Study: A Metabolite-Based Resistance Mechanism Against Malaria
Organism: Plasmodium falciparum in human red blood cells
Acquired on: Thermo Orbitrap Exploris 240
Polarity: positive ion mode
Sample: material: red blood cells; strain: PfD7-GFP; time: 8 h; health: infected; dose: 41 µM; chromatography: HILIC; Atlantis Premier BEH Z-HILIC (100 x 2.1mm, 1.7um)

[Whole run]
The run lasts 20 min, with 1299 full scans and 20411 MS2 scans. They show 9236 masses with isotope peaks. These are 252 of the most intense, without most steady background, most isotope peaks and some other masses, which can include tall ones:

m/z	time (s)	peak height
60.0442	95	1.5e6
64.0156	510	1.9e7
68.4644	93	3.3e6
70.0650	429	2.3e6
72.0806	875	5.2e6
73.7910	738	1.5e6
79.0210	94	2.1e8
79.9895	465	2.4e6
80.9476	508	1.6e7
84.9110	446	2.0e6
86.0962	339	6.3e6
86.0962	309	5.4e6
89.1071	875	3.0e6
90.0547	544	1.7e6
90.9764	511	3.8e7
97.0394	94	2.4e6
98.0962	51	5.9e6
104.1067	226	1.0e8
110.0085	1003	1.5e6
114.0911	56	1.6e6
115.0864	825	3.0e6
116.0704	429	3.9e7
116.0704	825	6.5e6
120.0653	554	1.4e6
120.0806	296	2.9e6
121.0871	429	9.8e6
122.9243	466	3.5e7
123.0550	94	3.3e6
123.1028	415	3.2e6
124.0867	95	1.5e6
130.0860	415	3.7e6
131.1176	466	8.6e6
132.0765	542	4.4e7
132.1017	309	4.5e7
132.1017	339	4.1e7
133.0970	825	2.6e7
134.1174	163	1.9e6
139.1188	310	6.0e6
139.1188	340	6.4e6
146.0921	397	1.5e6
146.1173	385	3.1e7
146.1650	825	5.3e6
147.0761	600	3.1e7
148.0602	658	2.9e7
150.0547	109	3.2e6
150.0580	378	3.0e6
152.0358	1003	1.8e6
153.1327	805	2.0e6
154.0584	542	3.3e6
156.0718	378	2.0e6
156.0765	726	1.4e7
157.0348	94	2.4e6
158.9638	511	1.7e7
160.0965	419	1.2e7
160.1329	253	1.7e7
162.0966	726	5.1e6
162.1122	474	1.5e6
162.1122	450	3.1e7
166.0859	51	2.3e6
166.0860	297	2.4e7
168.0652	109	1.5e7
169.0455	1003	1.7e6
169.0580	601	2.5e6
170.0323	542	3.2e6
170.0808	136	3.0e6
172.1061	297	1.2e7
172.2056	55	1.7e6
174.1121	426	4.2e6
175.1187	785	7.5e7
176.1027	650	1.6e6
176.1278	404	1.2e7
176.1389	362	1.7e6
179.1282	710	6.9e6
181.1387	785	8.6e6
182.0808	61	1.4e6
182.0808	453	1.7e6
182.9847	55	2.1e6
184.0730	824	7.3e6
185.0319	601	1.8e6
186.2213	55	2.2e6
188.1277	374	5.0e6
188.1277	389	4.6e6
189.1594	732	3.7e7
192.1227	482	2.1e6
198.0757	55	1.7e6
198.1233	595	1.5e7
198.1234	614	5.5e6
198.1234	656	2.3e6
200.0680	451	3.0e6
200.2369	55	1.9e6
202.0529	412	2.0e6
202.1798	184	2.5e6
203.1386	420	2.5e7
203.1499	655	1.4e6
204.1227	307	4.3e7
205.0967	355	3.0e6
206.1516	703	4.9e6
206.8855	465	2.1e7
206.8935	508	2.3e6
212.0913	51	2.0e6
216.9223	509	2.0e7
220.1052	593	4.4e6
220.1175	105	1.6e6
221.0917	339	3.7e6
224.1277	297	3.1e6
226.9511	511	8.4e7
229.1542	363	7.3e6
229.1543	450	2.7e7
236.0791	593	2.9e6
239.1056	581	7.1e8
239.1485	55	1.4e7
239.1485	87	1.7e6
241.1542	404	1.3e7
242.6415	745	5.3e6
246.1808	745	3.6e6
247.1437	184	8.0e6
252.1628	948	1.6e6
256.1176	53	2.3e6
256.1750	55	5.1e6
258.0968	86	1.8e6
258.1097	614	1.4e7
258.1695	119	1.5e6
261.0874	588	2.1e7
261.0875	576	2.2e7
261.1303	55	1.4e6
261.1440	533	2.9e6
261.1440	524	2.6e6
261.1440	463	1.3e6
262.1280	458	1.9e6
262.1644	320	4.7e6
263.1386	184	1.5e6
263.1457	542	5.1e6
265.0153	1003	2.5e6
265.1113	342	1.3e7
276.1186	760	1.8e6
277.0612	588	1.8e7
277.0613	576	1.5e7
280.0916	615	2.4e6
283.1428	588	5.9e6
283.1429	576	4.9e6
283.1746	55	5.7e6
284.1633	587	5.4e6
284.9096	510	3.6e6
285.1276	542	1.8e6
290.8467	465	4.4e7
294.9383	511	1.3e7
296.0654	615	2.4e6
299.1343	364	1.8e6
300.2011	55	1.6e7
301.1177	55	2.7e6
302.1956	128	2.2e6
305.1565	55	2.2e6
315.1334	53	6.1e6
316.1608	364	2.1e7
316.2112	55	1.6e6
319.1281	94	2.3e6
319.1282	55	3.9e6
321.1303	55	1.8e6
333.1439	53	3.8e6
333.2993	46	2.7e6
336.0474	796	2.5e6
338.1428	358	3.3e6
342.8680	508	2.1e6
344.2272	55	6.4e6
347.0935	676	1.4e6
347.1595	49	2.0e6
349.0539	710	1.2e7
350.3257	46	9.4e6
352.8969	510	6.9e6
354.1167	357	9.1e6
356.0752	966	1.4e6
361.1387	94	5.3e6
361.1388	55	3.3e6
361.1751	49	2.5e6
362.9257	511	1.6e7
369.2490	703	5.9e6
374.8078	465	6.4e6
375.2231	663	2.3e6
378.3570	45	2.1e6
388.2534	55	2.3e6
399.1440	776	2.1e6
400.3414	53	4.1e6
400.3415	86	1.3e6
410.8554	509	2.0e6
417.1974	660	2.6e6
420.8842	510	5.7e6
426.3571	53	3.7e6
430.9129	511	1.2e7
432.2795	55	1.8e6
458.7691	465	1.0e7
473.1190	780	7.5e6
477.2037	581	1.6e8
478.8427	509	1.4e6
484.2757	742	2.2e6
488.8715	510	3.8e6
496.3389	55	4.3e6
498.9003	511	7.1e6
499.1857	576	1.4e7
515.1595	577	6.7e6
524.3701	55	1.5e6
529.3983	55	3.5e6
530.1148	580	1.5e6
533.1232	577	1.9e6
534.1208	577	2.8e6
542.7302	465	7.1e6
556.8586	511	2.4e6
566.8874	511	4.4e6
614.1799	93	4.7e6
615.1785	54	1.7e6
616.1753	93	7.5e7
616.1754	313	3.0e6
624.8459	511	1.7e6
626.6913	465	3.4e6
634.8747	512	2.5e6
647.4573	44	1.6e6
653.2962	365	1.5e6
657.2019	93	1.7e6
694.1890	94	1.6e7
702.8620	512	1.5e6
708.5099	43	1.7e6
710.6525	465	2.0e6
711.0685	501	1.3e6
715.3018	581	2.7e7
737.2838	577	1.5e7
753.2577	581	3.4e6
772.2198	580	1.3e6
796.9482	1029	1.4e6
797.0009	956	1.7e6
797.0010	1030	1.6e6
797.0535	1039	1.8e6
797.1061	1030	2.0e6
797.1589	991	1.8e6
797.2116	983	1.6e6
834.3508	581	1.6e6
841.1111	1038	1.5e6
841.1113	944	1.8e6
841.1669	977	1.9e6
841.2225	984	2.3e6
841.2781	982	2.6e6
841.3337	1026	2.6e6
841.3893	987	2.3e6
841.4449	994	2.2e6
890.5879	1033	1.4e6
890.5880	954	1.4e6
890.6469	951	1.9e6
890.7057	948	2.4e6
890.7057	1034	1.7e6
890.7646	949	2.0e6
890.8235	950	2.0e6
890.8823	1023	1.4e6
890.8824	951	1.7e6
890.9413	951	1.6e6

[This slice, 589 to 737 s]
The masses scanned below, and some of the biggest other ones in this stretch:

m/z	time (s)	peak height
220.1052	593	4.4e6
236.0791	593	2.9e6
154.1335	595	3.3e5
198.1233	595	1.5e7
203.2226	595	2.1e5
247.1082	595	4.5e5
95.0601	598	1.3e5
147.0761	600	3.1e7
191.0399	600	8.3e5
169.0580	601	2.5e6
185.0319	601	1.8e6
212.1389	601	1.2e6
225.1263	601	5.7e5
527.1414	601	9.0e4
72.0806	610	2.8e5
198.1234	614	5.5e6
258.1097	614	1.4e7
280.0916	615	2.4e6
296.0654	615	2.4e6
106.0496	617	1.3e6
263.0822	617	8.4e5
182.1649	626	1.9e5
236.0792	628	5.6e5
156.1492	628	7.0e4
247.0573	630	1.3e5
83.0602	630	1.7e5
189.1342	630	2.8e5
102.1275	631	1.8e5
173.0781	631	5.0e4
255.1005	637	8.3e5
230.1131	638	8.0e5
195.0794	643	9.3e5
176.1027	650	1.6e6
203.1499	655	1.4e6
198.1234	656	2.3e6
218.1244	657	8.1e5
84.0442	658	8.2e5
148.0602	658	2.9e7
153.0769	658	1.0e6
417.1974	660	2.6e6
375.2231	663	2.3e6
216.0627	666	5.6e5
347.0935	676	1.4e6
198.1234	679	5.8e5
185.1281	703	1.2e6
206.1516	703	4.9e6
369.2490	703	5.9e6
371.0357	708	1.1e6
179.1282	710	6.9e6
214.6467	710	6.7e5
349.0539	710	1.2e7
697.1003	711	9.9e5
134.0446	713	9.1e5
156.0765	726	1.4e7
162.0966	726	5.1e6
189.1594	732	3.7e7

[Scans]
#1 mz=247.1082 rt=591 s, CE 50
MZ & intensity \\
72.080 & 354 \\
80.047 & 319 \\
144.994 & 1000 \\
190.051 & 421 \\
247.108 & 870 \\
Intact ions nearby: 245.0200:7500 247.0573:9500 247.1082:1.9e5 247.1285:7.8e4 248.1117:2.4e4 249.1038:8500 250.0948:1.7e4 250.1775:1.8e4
Ion formula C8H20N2NaO3S+; adduct and structure open. Confidence 0.98. Class: Organic sulfonic acids and derivatives. This ion alone may not settle the call.
Annotated peaks:
247.108: C8H20N2NaO3S+ (precursor)
190.051: C5H13NNaO3S+ loss of C3H7N
144.994: C3H6NaO3S+
80.047: C3H7NNa+
72.080: C4H10N+

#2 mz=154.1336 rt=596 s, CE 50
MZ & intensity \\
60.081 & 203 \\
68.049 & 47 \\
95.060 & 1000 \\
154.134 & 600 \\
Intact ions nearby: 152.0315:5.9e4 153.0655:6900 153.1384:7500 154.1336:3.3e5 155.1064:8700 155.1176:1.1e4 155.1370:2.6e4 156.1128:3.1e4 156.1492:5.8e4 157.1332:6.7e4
Ion formula C8H16N3+; adduct and structure open. Possibly formed in the source. Confidence 1.00.
Annotated peaks:
154.134: C8H16N3+ (precursor)
95.060: C5H7N2+ loss of C3H9N
68.049: C4H6N+ loss of C4H10N2
60.081: C3H10N+ loss of C5H6N2

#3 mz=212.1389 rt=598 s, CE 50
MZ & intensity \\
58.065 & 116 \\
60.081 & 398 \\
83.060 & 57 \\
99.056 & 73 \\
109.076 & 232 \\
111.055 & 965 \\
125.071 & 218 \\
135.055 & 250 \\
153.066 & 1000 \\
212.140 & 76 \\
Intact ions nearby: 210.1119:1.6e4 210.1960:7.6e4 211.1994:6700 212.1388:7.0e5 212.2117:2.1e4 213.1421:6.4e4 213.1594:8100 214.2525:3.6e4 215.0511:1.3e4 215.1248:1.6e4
Ion formula C10H18N3O2+; adduct and structure open. Confidence 1.00.
Annotated peaks:
212.140: C10H18N3O2+ (precursor)
153.066: C7H9N2O2+ loss of C3H9N
135.055: C7H7N2O+
125.071: C6H9N2O+ loss of C4H9NO
111.055: C5H7N2O+
109.076: C6H9N2+
99.056: C4H7N2O+
83.060: C4H7N2+
60.081: C3H10N+
58.065: C3H8N+

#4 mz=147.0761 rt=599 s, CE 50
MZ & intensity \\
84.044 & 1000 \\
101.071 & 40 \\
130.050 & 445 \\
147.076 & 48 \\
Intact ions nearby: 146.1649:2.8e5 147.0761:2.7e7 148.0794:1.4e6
Putatively Glutamine (C5H10N2O3, [M+H]+): N=C(O)CCC(N)C(=O)O. Class: Carboxylic acids and derivatives.
Annotated peaks:
147.076: C5H11N2O3+ (precursor)
130.050: C5H8NO3+ loss of NH3
101.071: C4H9N2O+ loss of CH2O2
84.044: C4H6NO+ loss of CH5NO2

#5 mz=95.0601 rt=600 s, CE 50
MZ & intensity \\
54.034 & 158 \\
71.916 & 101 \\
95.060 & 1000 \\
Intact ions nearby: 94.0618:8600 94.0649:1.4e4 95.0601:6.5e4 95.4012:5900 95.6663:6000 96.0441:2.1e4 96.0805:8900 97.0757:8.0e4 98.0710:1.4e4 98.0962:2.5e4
Comes out with scan 2, whose fragments include this mass, so it may be a piece formed before the scan. Going by this scan only: Ion formula C5H7N2+; adduct and structure open. Possibly formed in the source. Confidence 0.98.
Annotated peaks:
95.060: C5H7N2+ (precursor)
54.034: C3H4N+ loss of C2H3N

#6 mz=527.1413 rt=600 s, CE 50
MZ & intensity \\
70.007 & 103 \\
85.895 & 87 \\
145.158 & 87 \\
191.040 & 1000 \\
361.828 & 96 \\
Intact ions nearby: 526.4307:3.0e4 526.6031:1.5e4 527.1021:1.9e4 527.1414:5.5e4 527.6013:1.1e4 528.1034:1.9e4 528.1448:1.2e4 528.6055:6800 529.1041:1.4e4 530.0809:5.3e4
Ranked ion formulas (unconfirmed): C27H24N2NaO8+ 0.16. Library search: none.

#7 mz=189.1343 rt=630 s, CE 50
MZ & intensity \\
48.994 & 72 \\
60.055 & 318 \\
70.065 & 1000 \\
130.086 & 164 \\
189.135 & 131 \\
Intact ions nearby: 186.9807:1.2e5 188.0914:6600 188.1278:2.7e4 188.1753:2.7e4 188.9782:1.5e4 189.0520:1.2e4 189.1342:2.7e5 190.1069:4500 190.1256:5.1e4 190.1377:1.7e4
C7H17N4O2+; most likely C7H16N4O2 as [M+H]+. No structure assigned. Confidence 1.00. Class: Carboxylic acids and derivatives.
Annotated peaks:
189.135: C7H17N4O2+ (precursor)
130.086: C6H12NO2+ loss of CH5N3
70.065: C4H8N+
Structure candidates for C7H16N4O2 [M+H]+, most likely first:
Arginine methyl ester, COC(=O)C(N)CCCN=C(N)N 0.23
not listed 0.77

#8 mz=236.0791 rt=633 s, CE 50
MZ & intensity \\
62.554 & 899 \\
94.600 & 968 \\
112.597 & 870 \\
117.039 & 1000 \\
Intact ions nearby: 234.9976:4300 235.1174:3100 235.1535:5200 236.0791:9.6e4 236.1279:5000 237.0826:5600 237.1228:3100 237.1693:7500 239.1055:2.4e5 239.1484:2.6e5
Ion formula C9H15KN3O2+; adduct and structure open. This ion alone may not settle the call. Some main peaks are unassigned, so the spectrum may be mixed.

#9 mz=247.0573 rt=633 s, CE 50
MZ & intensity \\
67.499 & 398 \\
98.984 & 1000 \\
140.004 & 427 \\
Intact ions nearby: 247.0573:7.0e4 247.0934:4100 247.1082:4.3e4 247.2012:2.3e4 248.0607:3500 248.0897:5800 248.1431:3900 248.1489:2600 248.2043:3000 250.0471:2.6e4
Ion formula C6H16O8P+; adduct and structure open. A better scan would help confirm this. Confidence 0.94. The spectrum may be mixed.
Annotated peaks:
98.984: H4O4P+
Structure candidates for C6H15O8P [M+H]+, most likely first:
glycero-3-phospho-(1'-glycerol), O=P(O)(OCC(O)CO)OCC(O)CO 0.35
O=P(O)(OCC(O)CO)OC(CO)CO 0.04
not listed 0.61

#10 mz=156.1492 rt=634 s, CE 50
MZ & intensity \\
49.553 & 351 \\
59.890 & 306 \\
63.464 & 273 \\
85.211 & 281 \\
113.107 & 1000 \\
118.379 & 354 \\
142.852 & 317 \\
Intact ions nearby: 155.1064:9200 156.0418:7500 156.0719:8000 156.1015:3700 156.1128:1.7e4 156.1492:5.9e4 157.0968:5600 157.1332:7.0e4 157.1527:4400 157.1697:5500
C8H18N3+; most likely C8H17N3 as [M+H]+. No structure assigned. Some main peaks are unassigned, so the spectrum may be mixed.

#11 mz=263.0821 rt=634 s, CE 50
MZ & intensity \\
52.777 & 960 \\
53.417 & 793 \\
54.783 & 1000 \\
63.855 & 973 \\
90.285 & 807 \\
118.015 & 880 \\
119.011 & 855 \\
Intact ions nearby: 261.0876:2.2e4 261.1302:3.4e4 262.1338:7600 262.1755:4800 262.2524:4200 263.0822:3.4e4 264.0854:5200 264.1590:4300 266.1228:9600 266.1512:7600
Ion formula C8H20KN2O3S+; adduct and structure open. This ion alone may not settle the call. Some main peaks are unassigned, so the spectrum may be mixed.

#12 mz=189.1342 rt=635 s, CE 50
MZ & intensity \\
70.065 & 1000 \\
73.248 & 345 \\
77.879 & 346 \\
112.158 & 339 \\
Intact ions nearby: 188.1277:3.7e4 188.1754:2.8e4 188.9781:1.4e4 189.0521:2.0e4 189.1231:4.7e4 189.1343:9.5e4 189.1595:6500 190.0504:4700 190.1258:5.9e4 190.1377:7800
Ion formula C7H17N4O2+; adduct and structure open. A better scan would help confirm this.

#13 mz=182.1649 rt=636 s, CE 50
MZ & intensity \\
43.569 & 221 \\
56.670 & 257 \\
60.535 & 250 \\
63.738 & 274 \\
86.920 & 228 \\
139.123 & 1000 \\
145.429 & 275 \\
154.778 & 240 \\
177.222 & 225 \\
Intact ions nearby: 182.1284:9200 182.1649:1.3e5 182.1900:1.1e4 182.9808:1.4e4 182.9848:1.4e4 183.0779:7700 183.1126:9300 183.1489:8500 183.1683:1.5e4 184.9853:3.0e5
C10H20N3+; most likely C10H19N3 as [M+H]+. No structure assigned. Some main peaks are unassigned, so the spectrum may be mixed.

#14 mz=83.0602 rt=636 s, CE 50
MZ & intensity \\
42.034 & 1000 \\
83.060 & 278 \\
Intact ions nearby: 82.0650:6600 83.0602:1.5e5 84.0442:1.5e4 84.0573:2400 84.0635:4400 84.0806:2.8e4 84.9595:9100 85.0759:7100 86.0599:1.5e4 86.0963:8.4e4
Ion formula C4H7N2+; adduct and structure open. A better scan would help confirm this. Confidence 0.97.
Annotated peaks:
83.060: C4H7N2+ (precursor)
42.034: C2H4N+ loss of C2H3N

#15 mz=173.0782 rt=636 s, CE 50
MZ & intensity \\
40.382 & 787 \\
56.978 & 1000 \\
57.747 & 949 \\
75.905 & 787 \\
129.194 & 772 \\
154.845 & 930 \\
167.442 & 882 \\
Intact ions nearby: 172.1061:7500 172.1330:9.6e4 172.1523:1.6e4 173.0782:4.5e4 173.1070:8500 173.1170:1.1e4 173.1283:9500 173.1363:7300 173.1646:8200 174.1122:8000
Ion formula C6H14NaO4+; adduct and structure open. This ion alone may not settle the call. Some main peaks are unassigned, so the spectrum may be mixed. The spectrum may be mixed.

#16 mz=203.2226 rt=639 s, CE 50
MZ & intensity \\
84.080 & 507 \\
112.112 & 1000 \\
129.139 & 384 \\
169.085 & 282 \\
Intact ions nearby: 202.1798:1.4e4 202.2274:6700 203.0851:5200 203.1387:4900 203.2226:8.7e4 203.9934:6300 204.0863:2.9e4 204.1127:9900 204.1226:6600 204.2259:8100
Likely Spermine, NCCCNCCCCNCCCN (C10H26N4, [M+H]+). Some main peaks are unassigned, so the spectrum may be mixed.

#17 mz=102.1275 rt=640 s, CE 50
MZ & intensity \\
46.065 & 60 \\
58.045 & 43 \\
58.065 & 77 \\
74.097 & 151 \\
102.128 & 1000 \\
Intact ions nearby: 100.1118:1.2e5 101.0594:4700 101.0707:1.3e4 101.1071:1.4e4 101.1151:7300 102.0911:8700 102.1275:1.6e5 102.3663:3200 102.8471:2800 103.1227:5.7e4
Likely Triethylamine, CCN(CC)CC (C6H15N, [M+H]+). Confidence 0.71. Class: Organonitrogen compounds.
Annotated peaks:
102.128: C6H16N+ (precursor)
74.097: C4H12N+ loss of C2H4
58.065: C3H8N+ loss of C3H8
46.065: C2H8N+ loss of C4H8
Structure candidates for C6H15N [M+H]+, most likely first:
Triethylamine, CCN(CC)CC 0.71
not listed 0.29

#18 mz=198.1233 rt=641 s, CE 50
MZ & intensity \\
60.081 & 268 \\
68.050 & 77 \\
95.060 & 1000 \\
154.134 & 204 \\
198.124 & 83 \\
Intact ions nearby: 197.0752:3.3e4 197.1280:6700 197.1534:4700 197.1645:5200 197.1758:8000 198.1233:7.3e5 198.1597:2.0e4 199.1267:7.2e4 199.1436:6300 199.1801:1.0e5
Likely Hercynine, C[N+](C)(C)C(Cc1cnc[nH]1)C(=O)[O-] (C9H15N3O2, [M+H]+). Confidence 0.71. Class: Carboxylic acids and derivatives.
Annotated peaks:
198.124: C9H16N3O2+ (precursor)
154.134: C8H16N3+ loss of CO2
95.060: C5H7N2+
68.050: C4H6N+
60.081: C3H10N+ protonated trimethylamine
Structure candidates for C9H15N3O2 [M+H]+, most likely first:
Hercynine, C[N+](C)(C)C(Cc1cnc[nH]1)C(=O)[O-] 0.71
not listed 0.29

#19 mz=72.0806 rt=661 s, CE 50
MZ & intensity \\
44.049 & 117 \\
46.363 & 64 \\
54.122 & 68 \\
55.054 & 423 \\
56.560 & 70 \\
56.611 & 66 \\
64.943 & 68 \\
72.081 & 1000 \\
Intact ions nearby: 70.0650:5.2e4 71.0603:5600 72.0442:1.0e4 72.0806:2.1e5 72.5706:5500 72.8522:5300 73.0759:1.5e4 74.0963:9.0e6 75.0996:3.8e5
C4H10N+; most likely C4H9N as [M+H]+. No structure assigned. Confidence 0.85.
Annotated peaks:
72.081: C4H10N+ (precursor)
55.054: C4H7+ loss of NH3
44.049: C2H6N+ loss of C2H4
Structure candidates for C4H9N [M+H]+, most likely first:
Pyrrolidine, C1CCNC1 0.18
not listed 0.82

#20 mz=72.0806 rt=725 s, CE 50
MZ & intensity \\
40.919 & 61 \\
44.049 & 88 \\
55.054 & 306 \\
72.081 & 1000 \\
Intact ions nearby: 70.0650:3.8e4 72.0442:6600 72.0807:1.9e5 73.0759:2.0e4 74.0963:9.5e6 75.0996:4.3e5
C4H10N+; most likely C4H9N as [M+H]+. No structure assigned. Confidence 0.85.
Annotated peaks:
72.081: C4H10N+ (precursor)
55.054: C4H7+ loss of NH3
44.049: C2H6N+ loss of C2H4
Structure candidates for C4H9N [M+H]+, most likely first:
Pyrrolidine, C1CCNC1 0.06
butan-1-imine, CCCC=N 0.05
not listed 0.89

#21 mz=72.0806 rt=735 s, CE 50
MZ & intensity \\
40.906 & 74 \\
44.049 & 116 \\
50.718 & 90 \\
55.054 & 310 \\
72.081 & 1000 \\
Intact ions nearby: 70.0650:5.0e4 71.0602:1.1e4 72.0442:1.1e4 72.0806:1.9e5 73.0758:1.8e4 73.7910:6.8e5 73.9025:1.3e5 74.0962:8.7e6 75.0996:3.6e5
C4H10N+; most likely C4H9N as [M+H]+. No structure assigned. Confidence 0.88.
Annotated peaks:
72.081: C4H10N+ (precursor)
55.054: C4H7+ loss of NH3
44.049: C2H6N+ loss of C2H4
Structure candidates for C4H9N [M+H]+, most likely first:
Pyrrolidine, C1CCNC1 0.18
but-1-en-2-amine, C=C(N)CC 0.03
not listed 0.79

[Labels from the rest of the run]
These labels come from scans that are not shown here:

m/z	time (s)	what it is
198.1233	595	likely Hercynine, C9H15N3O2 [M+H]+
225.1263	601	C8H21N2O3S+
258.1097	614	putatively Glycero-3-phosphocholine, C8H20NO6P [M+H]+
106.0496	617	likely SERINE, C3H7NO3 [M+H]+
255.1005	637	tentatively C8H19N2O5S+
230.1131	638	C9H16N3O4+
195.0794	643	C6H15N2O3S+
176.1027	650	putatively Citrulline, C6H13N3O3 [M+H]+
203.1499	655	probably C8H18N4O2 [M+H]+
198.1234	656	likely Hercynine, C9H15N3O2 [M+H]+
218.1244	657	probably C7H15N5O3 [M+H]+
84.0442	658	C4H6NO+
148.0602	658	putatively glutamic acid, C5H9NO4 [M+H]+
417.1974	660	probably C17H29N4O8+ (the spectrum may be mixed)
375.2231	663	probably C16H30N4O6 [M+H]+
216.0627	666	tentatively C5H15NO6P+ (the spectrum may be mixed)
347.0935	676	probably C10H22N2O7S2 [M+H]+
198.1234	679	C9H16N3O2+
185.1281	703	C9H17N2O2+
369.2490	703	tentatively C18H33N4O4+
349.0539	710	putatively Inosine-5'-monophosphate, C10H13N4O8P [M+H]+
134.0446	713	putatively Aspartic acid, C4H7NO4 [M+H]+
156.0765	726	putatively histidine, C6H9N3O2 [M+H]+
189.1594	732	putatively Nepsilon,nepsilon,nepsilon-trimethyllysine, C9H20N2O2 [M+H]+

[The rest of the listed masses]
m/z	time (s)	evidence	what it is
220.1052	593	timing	probably [M+Na]+ of the molecule that gives 198.1233 (likely Hercynine)
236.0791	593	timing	probably [M+K]+ of the molecule that gives 198.1233 (likely Hercynine)
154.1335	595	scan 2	C8H16N3+
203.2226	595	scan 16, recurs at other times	likely Spermine, C10H26N4 [M+H]+ (the spectrum may be mixed) (perhaps background, or a peak's tail)
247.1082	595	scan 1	probably C8H20N2NaO3S+
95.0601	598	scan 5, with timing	C5H7N2+, probably an in-source fragment of the molecule that gives 154.1335 (C8H16N3+)
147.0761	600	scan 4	putatively Glutamine, C5H10N2O3 [M+H]+
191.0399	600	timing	probably [M+2Na-H]+ of the molecule that gives 147.0761 (putatively Glutamine)
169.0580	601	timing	probably [M+Na]+ of the molecule that gives 147.0761 (putatively Glutamine)
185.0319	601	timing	probably [M+K]+ of the molecule that gives 147.0761 (putatively Glutamine)
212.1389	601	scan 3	C10H18N3O2+
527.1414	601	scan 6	unknown
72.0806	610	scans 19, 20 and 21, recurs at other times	probably C4H9N [M+H]+ (perhaps background, or a peak's tail)
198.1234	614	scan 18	likely Hercynine, C9H15N3O2 [M+H]+
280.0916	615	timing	probably [M+Na]+ of the molecule that gives 258.1097 (putatively Glycero-3-phosphocholine)
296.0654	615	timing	probably [M+K]+ of the molecule that gives 258.1097 (putatively Glycero-3-phosphocholine)
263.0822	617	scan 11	probably C8H20KN2O3S+ (the spectrum may be mixed)
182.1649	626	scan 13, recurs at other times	probably C10H19N3 [M+H]+ (the spectrum may be mixed) (perhaps background, or a peak's tail)
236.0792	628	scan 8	probably C9H15KN3O2+ (the spectrum may be mixed)
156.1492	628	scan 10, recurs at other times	probably C8H17N3 [M+H]+ (the spectrum may be mixed) (perhaps background, or a peak's tail)
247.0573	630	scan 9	probably C6H16O8P+ (the spectrum may be mixed)
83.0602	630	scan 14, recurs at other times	probably C4H7N2+ (perhaps background, or a peak's tail)
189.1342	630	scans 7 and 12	probably C7H16N4O2 [M+H]+
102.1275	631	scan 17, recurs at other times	likely Triethylamine, C6H15N [M+H]+, usually a lab contaminant (perhaps background, or a peak's tail)
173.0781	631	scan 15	probably C6H14NaO4+ (the spectrum may be mixed)
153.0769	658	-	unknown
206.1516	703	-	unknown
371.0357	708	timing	probably [M+Na]+ of the molecule that gives 349.0539 (putatively Inosine-5'-monophosphate)
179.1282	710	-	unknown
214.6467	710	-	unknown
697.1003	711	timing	probably [2M+H]+ of the molecule that gives 349.0539 (putatively Inosine-5'-monophosphate)
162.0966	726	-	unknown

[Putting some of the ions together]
- At 595 s, 3 masses probably come from one molecule, likely Hercynine (C9H15N3O2): 198.1233 [M+H]+, 220.1052 [M+Na]+ and 236.0791 [M+K]+.
- At 600 s, 4 masses probably come from one molecule, putatively Glutamine (C5H10N2O3): 147.0761 [M+H]+, 169.0580 [M+Na]+, 185.0319 [M+K]+ and 191.0399 [M+2Na-H]+.
- At 614 s, 3 masses probably come from one molecule, putatively Glycero-3-phosphocholine (C8H20NO6P): 258.1097 [M+H]+, 280.0916 [M+Na]+ and 296.0654 [M+K]+.
- At 710 s, 3 masses probably come from one molecule, putatively Inosine-5'-monophosphate (C10H13N4O8P): 349.0539 [M+H]+, 371.0357 [M+Na]+ and 697.1003 [2M+H]+.